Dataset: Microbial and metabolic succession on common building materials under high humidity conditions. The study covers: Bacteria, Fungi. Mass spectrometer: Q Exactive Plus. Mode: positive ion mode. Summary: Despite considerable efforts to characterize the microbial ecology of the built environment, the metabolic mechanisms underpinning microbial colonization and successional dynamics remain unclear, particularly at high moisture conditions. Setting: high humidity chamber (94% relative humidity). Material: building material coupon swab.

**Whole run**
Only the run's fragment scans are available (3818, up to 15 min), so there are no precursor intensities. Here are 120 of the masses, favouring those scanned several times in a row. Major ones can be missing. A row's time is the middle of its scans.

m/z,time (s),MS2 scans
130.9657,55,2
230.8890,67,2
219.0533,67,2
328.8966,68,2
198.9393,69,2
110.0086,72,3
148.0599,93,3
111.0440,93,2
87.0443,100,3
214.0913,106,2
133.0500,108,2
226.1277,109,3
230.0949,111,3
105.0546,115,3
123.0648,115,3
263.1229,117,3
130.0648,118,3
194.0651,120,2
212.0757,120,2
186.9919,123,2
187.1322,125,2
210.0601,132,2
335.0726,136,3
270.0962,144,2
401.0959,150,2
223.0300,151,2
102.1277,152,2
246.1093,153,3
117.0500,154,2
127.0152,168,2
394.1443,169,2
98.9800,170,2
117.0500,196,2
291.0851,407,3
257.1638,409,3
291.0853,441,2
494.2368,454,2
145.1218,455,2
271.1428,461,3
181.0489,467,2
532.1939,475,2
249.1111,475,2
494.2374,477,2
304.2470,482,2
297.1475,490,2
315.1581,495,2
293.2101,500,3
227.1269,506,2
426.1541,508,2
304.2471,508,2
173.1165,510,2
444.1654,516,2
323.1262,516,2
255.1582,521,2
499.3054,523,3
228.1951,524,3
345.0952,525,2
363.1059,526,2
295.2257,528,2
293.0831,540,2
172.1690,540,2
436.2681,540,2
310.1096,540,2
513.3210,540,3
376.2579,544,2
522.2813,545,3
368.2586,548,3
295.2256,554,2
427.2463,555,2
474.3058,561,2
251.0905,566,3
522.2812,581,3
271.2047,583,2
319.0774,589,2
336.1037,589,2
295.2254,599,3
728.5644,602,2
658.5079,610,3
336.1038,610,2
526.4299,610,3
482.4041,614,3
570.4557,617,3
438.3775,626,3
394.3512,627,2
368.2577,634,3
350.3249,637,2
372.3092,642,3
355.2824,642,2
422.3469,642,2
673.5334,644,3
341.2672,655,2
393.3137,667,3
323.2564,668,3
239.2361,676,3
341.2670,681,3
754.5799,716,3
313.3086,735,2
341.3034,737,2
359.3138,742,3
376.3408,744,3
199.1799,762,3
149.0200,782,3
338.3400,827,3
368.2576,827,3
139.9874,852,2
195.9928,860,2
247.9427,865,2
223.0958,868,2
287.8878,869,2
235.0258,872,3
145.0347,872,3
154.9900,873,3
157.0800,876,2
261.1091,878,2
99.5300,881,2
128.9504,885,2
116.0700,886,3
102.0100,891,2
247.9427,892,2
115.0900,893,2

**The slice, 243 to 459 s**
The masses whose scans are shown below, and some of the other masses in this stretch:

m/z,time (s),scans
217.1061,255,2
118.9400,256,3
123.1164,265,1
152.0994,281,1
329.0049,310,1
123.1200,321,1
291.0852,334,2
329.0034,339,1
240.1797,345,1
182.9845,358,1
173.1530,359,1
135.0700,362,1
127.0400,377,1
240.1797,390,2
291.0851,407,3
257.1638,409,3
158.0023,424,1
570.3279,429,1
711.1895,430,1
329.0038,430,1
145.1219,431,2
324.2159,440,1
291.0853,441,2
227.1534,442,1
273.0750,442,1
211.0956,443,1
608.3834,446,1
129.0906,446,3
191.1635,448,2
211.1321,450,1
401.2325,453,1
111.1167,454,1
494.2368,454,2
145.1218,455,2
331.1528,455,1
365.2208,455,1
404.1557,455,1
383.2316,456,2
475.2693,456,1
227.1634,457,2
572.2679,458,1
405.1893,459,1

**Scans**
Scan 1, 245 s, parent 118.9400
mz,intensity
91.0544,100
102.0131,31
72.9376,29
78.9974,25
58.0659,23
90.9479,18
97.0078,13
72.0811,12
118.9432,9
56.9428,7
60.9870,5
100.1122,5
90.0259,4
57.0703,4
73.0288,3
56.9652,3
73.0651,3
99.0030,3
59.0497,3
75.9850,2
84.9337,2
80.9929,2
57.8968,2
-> Unknown.

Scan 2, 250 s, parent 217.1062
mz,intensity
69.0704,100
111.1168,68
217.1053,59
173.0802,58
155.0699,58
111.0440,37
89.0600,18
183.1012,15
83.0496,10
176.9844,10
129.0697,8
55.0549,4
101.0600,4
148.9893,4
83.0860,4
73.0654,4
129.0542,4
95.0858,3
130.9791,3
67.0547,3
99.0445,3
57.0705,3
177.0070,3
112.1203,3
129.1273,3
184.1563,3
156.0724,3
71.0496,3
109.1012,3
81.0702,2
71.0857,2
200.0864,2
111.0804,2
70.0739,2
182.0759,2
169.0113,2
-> Likely formula C10H16O5 ([M+H]+, ion C10H17O5+). Estimated probability 0.87.

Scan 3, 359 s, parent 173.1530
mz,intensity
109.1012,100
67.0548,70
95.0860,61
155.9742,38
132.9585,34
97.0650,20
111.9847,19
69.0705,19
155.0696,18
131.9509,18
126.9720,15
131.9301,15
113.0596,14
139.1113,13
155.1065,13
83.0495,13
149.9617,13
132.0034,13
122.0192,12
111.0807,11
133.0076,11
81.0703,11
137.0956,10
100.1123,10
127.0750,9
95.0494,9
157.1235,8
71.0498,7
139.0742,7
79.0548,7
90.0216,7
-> Assigned ions: 139.1113 C9H15O+, 109.1012 C8H13+, 95.0860 C7H11+, 83.0495 C5H7O+, 69.0705 C5H9+, 67.0548 C5H7+. Likely formula C10H20O2 ([M+H]+, ion C10H21O2+). Estimated probability 0.94.
Candidates for C10H20O2 [M+H]+, with the chance of each: Terpin, CC1(O)CCC(C(C)(C)O)CC1, p=0.07 | Capric acid, CCCCCCCCCC(=O)O, p=0.03 | none of these, p=0.90

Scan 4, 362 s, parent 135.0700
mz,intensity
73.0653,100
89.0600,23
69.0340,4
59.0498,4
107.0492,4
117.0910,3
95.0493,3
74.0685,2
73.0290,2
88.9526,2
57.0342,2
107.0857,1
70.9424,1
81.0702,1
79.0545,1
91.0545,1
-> Small ions: 73.0653 C4H9O+.

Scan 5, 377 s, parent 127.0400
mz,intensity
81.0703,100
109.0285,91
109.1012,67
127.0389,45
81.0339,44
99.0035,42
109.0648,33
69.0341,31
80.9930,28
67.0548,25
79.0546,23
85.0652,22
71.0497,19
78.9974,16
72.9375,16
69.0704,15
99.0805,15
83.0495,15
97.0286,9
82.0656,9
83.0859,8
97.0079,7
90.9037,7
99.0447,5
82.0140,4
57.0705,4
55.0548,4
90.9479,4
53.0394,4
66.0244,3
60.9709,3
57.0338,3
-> Neutral losses: CO2 to 83.0495, CH2O2 to 81.0339. Assigned product ions: 109.0285 C6H5O2+, 81.0339 C5H5O+, 69.0341 C4H5O+. The ion is C6H7O3+. Some main peaks are unassigned, so the spectrum may be mixed.

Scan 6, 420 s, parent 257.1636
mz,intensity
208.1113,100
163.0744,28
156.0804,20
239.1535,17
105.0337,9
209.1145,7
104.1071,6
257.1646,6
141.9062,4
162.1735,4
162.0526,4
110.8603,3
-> Neutral losses: H2O to 239.1535. Fragments: 239.1535 C16H19N2+, 208.1113 C15H14N+, 156.0804 C11H10N+. Tentatively Chanoclavine-I, CNC1Cc2c[nH]c3cccc(c23)C1C=C(C)CO or a related isomer (C16H20N2O, [M+H]+). Estimated probability 0.55.
Candidates for C16H20N2O [M+H]+, with the chance of each: Chanoclavine-I, CNC1Cc2c[nH]c3cccc(c23)C1C=C(C)CO, p=0.45 | Paliclavine, C=C(C)C(O)C1c2cccc3[nH]cc(c23)CC1NC, p=0.13 | Fumigaclavine B, CC1CN(C)C2Cc3c[nH]c4cccc(c34)C2C1O, p=0.09 | none of these, p=0.33

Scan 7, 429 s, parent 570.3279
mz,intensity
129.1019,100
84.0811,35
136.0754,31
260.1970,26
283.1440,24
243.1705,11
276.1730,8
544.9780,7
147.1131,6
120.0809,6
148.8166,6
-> Likely formula C30H43N5O6 ([M+H]+, ion C30H44N5O6+). Estimated probability 1.00. Likely class: Polypeptides.
Candidates for C30H43N5O6 [M+H]+, with the chance of each: CC(C)CC(NC(=O)C(CCCCN)NC(=O)C(Cc1ccccc1)NC(=O)C(N)Cc1ccc(O)cc1)C(=O)O (in silico), p=0.11 | CCC(C)C(NC(=O)C(CCCCN)NC(=O)C(Cc1ccccc1)NC(=O)C(N)Cc1ccc(O)cc1)C(=O)O (in silico), p=0.05 | none of these, p=0.84

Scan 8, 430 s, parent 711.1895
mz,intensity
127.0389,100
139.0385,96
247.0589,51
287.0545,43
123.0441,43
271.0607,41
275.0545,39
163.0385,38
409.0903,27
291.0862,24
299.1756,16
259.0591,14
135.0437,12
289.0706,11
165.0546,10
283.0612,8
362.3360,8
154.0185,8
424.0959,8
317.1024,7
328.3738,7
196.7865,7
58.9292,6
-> Likely formula C35H34O16 ([M+H]+, ion C35H35O16+). Estimated probability 0.94.
Candidates for C35H34O16 [M+H]+, with the chance of each: Oc1cc(O)c2c(c1)OC(c1ccc(O)c(O)c1)C(OC1OCC(O)C(O)C1O)C2c1c(O)cc(O)c2c1OC(c1ccc(O)c(O)c1)C(O)C2 (in silico), p=0.16 | Oc1cc(O)c2c(c1)OC(c1ccc(O)c(O)c1)C(O)C2c1c(OC2OCC(O)C(O)C2O)cc(O)c2c1OC(c1ccc(O)c(O)c1)C(O)C2, p=0.06 | none of these, p=0.78

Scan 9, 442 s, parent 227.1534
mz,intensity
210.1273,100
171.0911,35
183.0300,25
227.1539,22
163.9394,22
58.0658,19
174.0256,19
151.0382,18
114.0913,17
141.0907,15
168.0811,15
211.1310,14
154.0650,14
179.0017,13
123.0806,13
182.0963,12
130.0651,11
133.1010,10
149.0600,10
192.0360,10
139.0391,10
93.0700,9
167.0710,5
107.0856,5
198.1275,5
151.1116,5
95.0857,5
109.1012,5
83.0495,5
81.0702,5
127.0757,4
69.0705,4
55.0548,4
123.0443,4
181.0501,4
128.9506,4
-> Likely formula C15H18N2 ([M+H]+, ion C15H19N2+). Estimated probability 0.96.
Candidates for C15H18N2 [M+H]+, with the chance of each: CC(C)=CC1NCCc2c[nH]c3cccc1c23, p=0.16 | none of these, p=0.84

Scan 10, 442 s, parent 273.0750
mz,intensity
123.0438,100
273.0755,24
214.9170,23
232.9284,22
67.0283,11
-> Best ion formula, uncertain: C15H13O5+. Estimated probability 0.89.

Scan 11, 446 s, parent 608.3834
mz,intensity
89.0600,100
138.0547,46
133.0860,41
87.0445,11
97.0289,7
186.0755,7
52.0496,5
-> Fragments: 133.0860 C6H13O3+, 97.0289 C5H5O2+, 89.0600 C4H9O2+, 87.0445 C4H7O2+. The ion is C26H58NO14+. Estimated probability 0.99. Likely class: Organooxygen compounds.

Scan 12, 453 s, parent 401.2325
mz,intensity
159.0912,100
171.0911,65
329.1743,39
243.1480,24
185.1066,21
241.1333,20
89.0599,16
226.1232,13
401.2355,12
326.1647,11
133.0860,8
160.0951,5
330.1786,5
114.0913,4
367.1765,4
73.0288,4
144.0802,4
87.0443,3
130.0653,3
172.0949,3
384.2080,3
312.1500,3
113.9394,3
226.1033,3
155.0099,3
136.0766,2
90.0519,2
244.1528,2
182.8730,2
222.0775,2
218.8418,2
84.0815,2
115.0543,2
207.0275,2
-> Fragment formulas: 329.1743 C21H21N4+, 243.1480 C15H19N2O+, 171.0911 C11H11N2+, 159.0912 C10H11N2+. Best ion formula, uncertain: C25H29N4O+. Estimated probability 0.65.

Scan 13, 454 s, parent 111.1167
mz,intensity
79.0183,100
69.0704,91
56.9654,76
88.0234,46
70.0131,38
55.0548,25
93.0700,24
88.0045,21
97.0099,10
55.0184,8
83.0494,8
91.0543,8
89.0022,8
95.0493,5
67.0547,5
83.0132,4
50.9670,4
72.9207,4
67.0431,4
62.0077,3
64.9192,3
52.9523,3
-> Neutral losses: C3H6 to 69.0704, C4H8 to 55.0548. The ion is C8H15+. A better scan would help confirm this. Some main peaks are unassigned, so the spectrum may be mixed.

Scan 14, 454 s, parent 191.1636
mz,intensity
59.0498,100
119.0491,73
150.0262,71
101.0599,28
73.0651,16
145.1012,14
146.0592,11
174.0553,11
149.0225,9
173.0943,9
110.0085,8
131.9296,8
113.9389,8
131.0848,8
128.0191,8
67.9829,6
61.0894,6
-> Fragments: 101.0599 C5H9O2+, 73.0651 C4H9O+, 59.0498 C3H7O+. Best ion formula, uncertain: C10H23O3+. Some main peaks are unassigned, so the spectrum may be mixed.

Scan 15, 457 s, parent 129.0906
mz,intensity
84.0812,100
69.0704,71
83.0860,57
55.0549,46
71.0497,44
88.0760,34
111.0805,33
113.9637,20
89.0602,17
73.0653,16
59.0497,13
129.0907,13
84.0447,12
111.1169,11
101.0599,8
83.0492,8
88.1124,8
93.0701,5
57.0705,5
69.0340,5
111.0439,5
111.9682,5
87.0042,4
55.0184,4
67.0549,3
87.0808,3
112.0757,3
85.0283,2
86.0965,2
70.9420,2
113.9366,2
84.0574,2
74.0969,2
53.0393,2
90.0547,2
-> Neutral losses: H2O to 111.0805, CH2O2 to 83.0860, C2H4O2 to 69.0704. Small ions: 84.0812 C5H10N+, 83.0860 C6H11+, 71.0497 C4H7O+, 69.0704 C5H9+, 55.0549 C4H7+.

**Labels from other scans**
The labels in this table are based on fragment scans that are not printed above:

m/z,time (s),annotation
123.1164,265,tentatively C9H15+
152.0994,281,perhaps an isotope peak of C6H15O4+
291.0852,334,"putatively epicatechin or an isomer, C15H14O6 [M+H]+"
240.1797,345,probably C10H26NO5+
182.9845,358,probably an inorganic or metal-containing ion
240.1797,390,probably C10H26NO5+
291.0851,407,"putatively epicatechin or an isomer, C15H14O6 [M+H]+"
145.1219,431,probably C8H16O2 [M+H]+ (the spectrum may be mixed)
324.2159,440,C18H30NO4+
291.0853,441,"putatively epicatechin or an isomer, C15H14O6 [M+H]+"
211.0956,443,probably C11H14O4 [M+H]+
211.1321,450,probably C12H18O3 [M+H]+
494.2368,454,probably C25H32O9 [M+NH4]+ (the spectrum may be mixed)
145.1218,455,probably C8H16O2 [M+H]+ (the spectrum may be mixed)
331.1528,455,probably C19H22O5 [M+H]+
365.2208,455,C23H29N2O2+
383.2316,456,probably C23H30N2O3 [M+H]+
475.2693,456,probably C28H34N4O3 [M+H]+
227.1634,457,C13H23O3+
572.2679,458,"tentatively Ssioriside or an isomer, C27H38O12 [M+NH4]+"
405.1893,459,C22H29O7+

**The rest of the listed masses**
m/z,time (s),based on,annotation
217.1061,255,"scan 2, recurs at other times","probably C10H16O5 [M+H]+ (perhaps background, or a peak's tail)"
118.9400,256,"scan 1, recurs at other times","unknown (perhaps background, or a peak's tail)"
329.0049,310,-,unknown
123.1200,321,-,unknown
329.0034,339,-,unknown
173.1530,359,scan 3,probably C10H20O2 [M+H]+
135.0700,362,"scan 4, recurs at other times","unknown (perhaps background, or a peak's tail)"
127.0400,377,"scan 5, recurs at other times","probably C6H7O3+ (the spectrum may be mixed) (perhaps background, or a peak's tail)"
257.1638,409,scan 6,"tentatively Chanoclavine-I or an isomer, C16H20N2O [M+H]+"
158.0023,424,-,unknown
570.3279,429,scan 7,probably C30H43N5O6 [M+H]+
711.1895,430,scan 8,probably C35H34O16 [M+H]+
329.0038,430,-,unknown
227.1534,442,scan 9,probably C15H18N2 [M+H]+
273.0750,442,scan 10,tentatively C15H13O5+
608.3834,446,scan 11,C26H58NO14+
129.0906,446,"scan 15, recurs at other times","unknown (perhaps background, or a peak's tail)"
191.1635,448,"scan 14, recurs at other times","tentatively C10H23O3+ (the spectrum may be mixed) (perhaps background, or a peak's tail)"
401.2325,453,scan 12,tentatively C25H29N4O+
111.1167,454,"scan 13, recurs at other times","probably C8H15+ (the spectrum may be mixed) (perhaps background, or a peak's tail)"
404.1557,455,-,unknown